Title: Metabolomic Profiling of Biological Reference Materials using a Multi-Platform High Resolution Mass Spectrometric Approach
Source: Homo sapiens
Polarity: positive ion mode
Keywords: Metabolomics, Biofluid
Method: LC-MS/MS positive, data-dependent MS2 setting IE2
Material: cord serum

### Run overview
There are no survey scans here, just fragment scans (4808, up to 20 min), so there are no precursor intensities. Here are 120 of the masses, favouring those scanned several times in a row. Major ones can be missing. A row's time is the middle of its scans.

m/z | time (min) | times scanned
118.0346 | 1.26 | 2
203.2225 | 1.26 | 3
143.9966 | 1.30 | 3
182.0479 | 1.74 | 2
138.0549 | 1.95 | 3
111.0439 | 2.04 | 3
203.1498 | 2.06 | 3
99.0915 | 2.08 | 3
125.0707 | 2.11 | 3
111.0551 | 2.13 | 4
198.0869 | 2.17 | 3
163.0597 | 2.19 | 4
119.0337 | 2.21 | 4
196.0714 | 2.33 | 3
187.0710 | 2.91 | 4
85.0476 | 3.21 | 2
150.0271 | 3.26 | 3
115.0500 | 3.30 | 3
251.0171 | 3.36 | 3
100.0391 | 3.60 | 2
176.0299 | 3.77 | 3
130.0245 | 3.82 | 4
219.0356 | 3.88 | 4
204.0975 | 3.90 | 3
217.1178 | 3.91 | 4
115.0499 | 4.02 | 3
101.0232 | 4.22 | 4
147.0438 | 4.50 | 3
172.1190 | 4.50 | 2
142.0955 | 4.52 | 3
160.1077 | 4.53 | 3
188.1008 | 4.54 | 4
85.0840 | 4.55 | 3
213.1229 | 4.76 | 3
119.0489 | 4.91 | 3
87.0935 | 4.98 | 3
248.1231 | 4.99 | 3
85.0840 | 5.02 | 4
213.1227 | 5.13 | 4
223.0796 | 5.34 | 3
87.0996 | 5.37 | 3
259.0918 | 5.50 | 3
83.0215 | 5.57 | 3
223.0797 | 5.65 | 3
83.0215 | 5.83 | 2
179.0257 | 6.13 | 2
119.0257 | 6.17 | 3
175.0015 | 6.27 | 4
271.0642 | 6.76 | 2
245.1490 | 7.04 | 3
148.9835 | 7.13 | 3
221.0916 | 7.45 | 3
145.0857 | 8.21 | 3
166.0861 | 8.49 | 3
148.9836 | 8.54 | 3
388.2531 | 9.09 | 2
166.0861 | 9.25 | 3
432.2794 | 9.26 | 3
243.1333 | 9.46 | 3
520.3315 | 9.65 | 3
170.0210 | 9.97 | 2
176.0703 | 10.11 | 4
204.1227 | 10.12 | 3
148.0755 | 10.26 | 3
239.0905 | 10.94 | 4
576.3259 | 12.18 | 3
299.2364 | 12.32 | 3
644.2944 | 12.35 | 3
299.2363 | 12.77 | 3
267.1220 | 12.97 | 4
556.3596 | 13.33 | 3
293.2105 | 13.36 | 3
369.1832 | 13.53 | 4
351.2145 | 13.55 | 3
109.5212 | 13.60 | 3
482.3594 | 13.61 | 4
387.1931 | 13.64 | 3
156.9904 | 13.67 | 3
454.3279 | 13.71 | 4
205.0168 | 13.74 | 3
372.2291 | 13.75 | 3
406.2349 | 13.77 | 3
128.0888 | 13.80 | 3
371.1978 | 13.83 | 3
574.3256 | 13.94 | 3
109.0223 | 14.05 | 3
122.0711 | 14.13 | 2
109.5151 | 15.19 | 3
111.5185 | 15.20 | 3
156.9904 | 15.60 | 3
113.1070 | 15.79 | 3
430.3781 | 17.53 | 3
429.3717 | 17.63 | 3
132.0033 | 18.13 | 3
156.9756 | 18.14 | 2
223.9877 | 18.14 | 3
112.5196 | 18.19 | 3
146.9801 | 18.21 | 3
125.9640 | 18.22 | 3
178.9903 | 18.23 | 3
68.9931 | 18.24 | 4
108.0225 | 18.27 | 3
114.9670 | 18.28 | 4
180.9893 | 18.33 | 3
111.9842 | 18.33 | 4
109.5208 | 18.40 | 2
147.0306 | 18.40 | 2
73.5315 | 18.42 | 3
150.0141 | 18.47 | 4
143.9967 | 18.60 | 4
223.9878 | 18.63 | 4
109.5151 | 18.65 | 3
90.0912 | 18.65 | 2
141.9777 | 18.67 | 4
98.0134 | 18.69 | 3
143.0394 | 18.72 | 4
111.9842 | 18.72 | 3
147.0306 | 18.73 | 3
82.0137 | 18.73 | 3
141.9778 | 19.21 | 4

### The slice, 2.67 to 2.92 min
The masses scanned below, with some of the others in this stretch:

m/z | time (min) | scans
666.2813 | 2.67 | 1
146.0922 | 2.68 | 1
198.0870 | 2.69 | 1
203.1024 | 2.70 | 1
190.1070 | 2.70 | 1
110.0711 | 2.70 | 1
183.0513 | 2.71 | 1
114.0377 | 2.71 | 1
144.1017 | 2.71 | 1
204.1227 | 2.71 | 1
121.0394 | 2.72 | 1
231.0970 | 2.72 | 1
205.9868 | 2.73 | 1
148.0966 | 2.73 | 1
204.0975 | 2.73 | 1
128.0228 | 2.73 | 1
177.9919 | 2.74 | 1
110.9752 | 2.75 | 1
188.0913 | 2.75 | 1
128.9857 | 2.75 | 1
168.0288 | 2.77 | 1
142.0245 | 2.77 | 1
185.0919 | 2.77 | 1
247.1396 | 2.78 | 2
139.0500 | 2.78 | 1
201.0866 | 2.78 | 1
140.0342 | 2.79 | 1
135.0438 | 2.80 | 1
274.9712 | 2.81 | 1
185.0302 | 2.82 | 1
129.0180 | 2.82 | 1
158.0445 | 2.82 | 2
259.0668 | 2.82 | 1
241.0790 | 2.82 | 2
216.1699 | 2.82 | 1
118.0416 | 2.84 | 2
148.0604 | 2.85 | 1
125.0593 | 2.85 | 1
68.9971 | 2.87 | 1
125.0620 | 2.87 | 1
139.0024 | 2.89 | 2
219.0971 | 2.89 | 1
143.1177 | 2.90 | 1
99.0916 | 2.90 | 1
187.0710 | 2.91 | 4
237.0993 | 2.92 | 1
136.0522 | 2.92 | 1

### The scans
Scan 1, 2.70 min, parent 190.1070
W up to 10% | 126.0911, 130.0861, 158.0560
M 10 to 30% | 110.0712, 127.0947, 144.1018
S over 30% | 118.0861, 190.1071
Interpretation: The ion is C8H16NO4+. Estimated probability 1.00. Class: Carboxylic acids and derivatives.
Peak formulas, by exact mass:
- 118.0861 C5H12NO2+ (loss of C3H4O2)
- 126.0911 C7H12NO+ (loss of CH2O2 + H2O)
- 130.0861 C6H12NO2+ (loss of C2H4O2)
- 144.1018 C7H14NO2+ (loss of CH2O2)
- 190.1071 precursor

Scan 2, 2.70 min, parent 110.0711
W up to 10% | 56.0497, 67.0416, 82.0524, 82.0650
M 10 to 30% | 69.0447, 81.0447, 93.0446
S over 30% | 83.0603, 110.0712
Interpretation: The ion is C5H8N3+. May be an in-source fragment. Estimated probability 1.00.
Peak formulas, by exact mass:
- 56.0497 C3H6N+ (loss of C2H2N2)
- 69.0447 C3H5N2+ (loss of C2H3N)
- 81.0447 C4H5N2+ (loss of CH3N)
- 83.0603 C4H7N2+ (loss of HCN)
- 93.0446 C5H5N2+ (loss of NH3)
- 110.0712 precursor

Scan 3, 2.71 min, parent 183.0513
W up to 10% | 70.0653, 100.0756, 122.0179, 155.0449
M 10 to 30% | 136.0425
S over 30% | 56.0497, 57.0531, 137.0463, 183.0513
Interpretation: The ion is C5H12NO4S+. The selected precursor is its M+1 isotope peak.

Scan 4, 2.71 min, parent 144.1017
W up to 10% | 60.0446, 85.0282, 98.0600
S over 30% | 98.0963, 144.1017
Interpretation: The ion is C7H14NO2+. Estimated probability 1.00.
Peak formulas, by exact mass:
- 60.0446 C2H6NO+ (loss of C5H8O)
- 85.0282 C4H5O2+ (loss of C3H9N)
- 98.0600 C5H8NO+ (loss of C2H6O)
- 98.0963 C6H12N+ (loss of CH2O2)
- 144.1017 precursor

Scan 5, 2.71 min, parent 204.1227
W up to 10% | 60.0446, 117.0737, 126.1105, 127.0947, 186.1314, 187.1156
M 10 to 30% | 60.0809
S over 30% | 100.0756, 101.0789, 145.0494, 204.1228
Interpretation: Likely formula C9H18NO4 ([M]+, ion C9H18NO4+). Estimated probability 0.74.
Possible structures for C9H18NO4 [M]+ (probability):
- Succinylmonocholine, C[N+](C)(C)CCOC(=O)CCC(=O)O: 39%
- something else: 61%
Peak formulas, by exact mass:
- 60.0446 C2H6NO+
- 60.0809 C3H10N+
- 100.0756 C5H10NO+
- 145.0494 C6H9O4+ (loss of C3H9N)
- 204.1228 precursor

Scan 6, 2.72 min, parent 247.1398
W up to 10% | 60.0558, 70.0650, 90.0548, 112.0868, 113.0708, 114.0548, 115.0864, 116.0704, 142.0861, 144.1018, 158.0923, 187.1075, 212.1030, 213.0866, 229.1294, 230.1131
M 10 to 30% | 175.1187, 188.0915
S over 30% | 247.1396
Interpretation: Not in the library, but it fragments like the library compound (CCC(=O)NC(CCCN=C(N)N)C(=O)O) offset by +15.9949 = +O. Likely C9H18N4O4, observed as [M+H]+. Most simply an extra oxygen (hydroxylated or oxidized form), position undetermined. Treat the relationship as a lead only.
Peak formulas, by exact mass:
- 70.0650 C4H8N+
- 90.0548 C3H8NO2+
- 112.0868 C5H10N3+
- 113.0708 C5H9N2O+
- 115.0864 C5H11N2O+
- 116.0704 C5H10NO2+
- 142.0861 C7H12NO2+
- 144.1018 C7H14NO2+
- 158.0923 C6H12N3O2+ (loss of C3H7NO2)
- 175.1187 C6H15N4O2+ (loss of C3H4O2)
- 187.1075 C8H15N2O3+ (loss of CH4N2O)
- 188.0915 C8H14NO4+ (loss of CH5N3)
- 212.1030 C9H14N3O3+ (loss of H2O + NH3)
- 229.1294 C9H17N4O3+ (loss of H2O)
- 230.1131 C9H16N3O4+ (loss of NH3)
- 247.1396 precursor

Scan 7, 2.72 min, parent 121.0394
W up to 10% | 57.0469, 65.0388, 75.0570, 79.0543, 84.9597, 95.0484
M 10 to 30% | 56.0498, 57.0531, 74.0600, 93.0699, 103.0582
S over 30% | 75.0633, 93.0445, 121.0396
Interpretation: The ion is C6H5N2O+.

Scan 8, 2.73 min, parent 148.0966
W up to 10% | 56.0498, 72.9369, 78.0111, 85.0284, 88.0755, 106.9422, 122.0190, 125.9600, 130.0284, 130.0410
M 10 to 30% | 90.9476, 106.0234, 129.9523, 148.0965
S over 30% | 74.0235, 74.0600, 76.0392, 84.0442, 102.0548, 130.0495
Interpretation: The ion is C6H14NO3+. Estimated probability 1.00.
Peak formulas, by exact mass:
- 56.0498 C3H6N+ (loss of C3H8O3)
- 74.0235 C2H4NO2+ (loss of C4H10O)
- 74.0600 C3H8NO+ (loss of C3H6O2)
- 76.0392 C2H6NO2+ (loss of C4H8O)
- 84.0442 C4H6NO+
- 85.0284 C4H5O2+
- 88.0755 C4H10NO+ (loss of C2H4O2)
- 102.0548 C4H8NO2+ (loss of C2H6O)
- 148.0965 precursor

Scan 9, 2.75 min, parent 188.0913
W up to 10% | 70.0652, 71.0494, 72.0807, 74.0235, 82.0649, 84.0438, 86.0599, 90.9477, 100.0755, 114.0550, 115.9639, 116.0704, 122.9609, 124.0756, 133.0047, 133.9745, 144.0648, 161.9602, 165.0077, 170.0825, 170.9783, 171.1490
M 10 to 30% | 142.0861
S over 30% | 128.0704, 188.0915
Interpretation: The ion is C8H14NO4+. Estimated probability 1.00. Class: Carboxylic acids and derivatives.
Peak formulas, by exact mass:
- 70.0652 C4H8N+
- 71.0494 C4H7O+
- 72.0807 C4H10N+
- 74.0235 C2H4NO2+
- 82.0649 C5H8N+
- 84.0438 C4H6NO+
- 86.0599 C4H8NO+
- 100.0755 C5H10NO+ (loss of C3H4O3)
- 114.0550 C5H8NO2+ (loss of C3H6O2)
- 116.0704 C5H10NO2+ (loss of C3H4O2)
- 124.0756 C7H10NO+ (loss of CH2O2 + H2O)
- 128.0704 C6H10NO2+ (loss of C2H4O2)
- 142.0861 C7H12NO2+ (loss of CH2O2)
- 144.0648 C6H10NO3+ (loss of C2H4O)
- 188.0915 precursor

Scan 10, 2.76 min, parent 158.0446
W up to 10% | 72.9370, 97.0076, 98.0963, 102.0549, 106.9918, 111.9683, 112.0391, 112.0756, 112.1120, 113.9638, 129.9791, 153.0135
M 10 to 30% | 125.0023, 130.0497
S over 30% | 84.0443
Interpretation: The ion is C6H8NO4+. Estimated probability 0.93.
Possible structures (probability):
- 2-amino-5-formyloxy-5-oxopentanoic acid, NC(CCC(=O)OC=O)C(=O)O as [M+H-H2O]+: 18%
- 2-oxo-2-(5-oxopyrrolidin-2-yl)acetic acid, O=C1CCC(C(=O)C(=O)O)N1 as [M+H]+: 4%
- something else: 78%
Peak formulas, by exact mass:
- 84.0443 C4H6NO+ (loss of C2H2O3)
- 102.0549 C4H8NO2+ (loss of C2O2)
- 112.0391 C5H6NO2+ (loss of CH2O2)
- 130.0497 C5H8NO3+ (loss of CO)

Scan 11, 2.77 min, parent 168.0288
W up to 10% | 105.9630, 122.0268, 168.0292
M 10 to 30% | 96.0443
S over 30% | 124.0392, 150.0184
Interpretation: Putatively quinolinic acid (C7H5NO4, [M+H]+): O=C(O)c1ncccc1C(=O)O Stereochemistry is not determined.
Peak formulas, by exact mass:
- 96.0443 C5H6NO+ (loss of C2O3)
- 124.0392 C6H6NO2+ (loss of CO2)
- 150.0184 C7H4NO3+ (loss of H2O)
- 168.0292 precursor

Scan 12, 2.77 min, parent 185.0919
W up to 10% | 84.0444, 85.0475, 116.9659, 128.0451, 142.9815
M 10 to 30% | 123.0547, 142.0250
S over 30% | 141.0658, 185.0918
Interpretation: Likely formula C8H12N2O3 ([M+H]+, ion C8H13N2O3+). Estimated probability 0.87.
Possible structures for C8H12N2O3 [M+H]+ (probability):
- Cc1cc(C(=O)OCCO)nn1C (in silico): 20%
- something else: 80%
Peak formulas, by exact mass:
- 84.0444 C4H6NO+
- 123.0547 C6H7N2O+ (loss of C2H6O2)
- 141.0658 C6H9N2O2+ (loss of C2H4O)
- 185.0918 precursor

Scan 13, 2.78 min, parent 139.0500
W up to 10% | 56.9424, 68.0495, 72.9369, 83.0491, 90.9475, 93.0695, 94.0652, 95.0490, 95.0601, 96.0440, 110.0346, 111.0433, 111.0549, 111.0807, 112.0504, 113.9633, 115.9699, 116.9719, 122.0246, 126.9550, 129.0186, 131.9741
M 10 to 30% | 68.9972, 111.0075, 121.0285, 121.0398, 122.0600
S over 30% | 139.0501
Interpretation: Likely formula C6H6N2O2 ([M+H]+, ion C6H7N2O2+).

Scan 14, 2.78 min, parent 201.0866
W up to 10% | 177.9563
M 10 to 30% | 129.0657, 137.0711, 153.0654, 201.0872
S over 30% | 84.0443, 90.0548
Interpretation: The ion is C8H13N2O4+. Estimated probability 0.99.
Possible structures for C8H14N2O5 [M+H-H2O]+ (probability):
- r-glutamyl alanine, CC(NC(=O)C(N)CCC(=O)O)C(=O)O: 19%
- something else: 81%
Peak formulas, by exact mass:
- 84.0443 C4H6NO+
- 90.0548 C3H8NO2+
- 129.0657 C5H9N2O2+ (loss of C3H4O2)
- 137.0711 C7H9N2O+ (loss of CH2O2 + H2O)
- 153.0654 C7H9N2O2+ (loss of CH4O2)
- 201.0872 precursor

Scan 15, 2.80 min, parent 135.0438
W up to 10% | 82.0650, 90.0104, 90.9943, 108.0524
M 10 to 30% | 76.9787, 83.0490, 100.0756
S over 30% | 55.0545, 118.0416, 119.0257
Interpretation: The ion is C8H7O2+.

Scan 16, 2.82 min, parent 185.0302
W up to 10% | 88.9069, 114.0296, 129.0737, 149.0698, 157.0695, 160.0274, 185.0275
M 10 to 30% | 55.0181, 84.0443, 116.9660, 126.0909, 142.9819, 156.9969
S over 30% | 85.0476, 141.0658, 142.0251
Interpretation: The ion is C5H5N4O4+. This scan alone may not settle the call.

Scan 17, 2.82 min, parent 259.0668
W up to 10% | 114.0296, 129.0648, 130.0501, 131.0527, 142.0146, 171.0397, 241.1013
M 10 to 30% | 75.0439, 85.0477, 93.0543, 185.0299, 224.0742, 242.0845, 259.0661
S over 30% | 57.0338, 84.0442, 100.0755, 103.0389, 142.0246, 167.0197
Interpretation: Level 4: C8H10N4O6 | [M+H]+.
Peak formulas, by exact mass:
- 57.0338 C3H5O+
- 75.0439 C3H7O2+
- 84.0442 C4H6NO+
- 100.0755 C5H10NO+
- 103.0389 C4H7O3+
- 114.0296 C3H4N3O2+
- 129.0648 C5H9N2O2+
- 130.0501 C5H8NO3+
- 142.0246 C4H4N3O3+
- 167.0197 C5H3N4O3+ (loss of C3H8O3)
- 171.0397 C6H7N2O4+ (loss of C2H4N2O2)
- 185.0299 C5H5N4O4+ (loss of C3H6O2)
- 259.0661 precursor

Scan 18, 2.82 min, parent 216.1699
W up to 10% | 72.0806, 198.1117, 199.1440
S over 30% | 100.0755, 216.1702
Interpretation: The ion is C10H22N3O2+. Estimated probability 1.00. Class: Carboxylic acids and derivatives.
Peak formulas, by exact mass:
- 72.0806 C4H10N+
- 100.0755 C5H10NO+
- 199.1440 C10H19N2O2+ (loss of NH3)
- 216.1702 precursor

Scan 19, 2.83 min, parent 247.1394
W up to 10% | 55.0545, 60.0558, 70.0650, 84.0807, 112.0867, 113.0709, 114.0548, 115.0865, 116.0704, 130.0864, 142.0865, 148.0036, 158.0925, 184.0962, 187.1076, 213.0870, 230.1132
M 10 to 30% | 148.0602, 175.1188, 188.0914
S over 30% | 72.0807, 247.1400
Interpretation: Likely formula C9H18N4O4 ([M+H]+, ion C9H19N4O4+). Estimated probability 0.77. Class: Carboxylic acids and derivatives.
Possible structures for C9H18N4O4 [M+H]+ (probability):
- CC(O)C(=O)NC(CCCNC(=N)N)C(=O)O (in silico): 13%
- something else: 87%
Peak formulas, by exact mass:
- 55.0545 C4H7+
- 70.0650 C4H8N+
- 72.0807 C4H10N+
- 84.0807 C5H10N+
- 112.0867 C5H10N3+
- 113.0709 C5H9N2O+
- 114.0548 C5H8NO2+
- 115.0865 C5H11N2O+
- 116.0704 C5H10NO2+
- 130.0864 C6H12NO2+
- 142.0865 C7H12NO2+
- 148.0602 C5H10NO4+ (loss of C4H9N3)
- 158.0925 C6H12N3O2+ (loss of C3H7NO2)
- 175.1188 C6H15N4O2+ (loss of C3H4O2)
- 187.1076 C8H15N2O3+ (loss of CH4N2O)
- 188.0914 C8H14NO4+ (loss of CH5N3)
- 230.1132 C9H16N3O4+ (loss of NH3)
- 247.1400 precursor

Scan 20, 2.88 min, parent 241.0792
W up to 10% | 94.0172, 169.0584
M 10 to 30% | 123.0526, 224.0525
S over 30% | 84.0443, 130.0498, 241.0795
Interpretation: [M+Na]+ of C8H14N2O5; best candidate, uncertain: N-lactoylglutamine, CC(O)C(=O)NC(CCC(N)=O)C(=O)O. Estimated probability 0.52.
Possible structures for C8H14N2O5 [M+Na]+ (probability):
- N-lactoylglutamine, CC(O)C(=O)NC(CCC(N)=O)C(=O)O: 52%
- something else: 48%
Peak formulas, by exact mass:
- 84.0443 C4H6NO+
- 123.0526 C4H8N2NaO+
- 130.0498 C5H8NO3+
- 169.0584 C5H10N2NaO3+ (loss of C3H4O2)
- 224.0525 C8H11NNaO5+ (loss of NH3)
- 241.0795 precursor

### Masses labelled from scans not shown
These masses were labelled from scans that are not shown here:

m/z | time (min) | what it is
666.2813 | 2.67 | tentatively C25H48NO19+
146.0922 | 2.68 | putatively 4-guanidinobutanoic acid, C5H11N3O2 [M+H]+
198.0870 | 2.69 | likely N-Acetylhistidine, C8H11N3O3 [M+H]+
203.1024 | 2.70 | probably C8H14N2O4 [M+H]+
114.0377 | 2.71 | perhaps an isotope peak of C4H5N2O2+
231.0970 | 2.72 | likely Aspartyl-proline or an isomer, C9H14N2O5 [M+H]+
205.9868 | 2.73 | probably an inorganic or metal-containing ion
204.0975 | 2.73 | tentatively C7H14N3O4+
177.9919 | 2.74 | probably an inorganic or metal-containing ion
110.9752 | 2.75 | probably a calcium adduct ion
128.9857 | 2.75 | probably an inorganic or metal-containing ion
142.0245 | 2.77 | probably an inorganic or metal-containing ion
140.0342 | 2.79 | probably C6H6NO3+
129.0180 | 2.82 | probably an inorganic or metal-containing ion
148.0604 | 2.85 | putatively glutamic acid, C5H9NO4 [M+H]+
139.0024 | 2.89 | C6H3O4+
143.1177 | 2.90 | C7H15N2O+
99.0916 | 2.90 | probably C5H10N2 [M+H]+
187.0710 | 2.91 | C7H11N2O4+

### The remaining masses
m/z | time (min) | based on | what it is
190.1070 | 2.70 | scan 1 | C8H16NO4+
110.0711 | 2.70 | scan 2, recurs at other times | C5H8N3+ (perhaps background, or a peak's tail)
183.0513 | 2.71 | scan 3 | perhaps an isotope peak of C5H12NO4S+
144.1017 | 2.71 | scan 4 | C7H14NO2+
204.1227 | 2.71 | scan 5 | probably C9H18NO4 [M]+
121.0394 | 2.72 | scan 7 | probably C6H5N2O+
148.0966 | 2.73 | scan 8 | C6H14NO3+
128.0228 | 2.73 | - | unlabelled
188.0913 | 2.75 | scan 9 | C8H14NO4+
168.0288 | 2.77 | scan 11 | putatively quinolinic acid, C7H5NO4 [M+H]+
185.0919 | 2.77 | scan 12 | probably C8H12N2O3 [M+H]+
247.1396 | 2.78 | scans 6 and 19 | probably C9H18N4O4 [M+H]+
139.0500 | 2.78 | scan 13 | probably C6H6N2O2 [M+H]+
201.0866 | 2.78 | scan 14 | C8H13N2O4+
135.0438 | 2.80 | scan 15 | probably C8H7O2+
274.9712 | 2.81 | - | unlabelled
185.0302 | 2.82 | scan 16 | probably C5H5N4O4+
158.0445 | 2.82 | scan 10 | C6H8NO4+
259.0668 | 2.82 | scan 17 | probably C8H10N4O6 [M+H]+
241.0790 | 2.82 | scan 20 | tentatively N-lactoylglutamine, C8H14N2O5 [M+Na]+
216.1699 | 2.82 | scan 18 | C10H22N3O2+
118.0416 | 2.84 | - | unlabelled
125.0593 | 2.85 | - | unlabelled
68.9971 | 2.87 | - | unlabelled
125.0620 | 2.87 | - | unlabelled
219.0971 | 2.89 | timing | probably [M+H]+ of the molecule that gives 241.0790 (tentatively N-lactoylglutamine)
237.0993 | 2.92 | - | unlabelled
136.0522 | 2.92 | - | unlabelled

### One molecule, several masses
- At 2.82 min, 2 masses probably come from one molecule, tentatively N-lactoylglutamine (C8H14N2O5): 241.0790 [M+Na]+ and 219.0971 [M+H]+.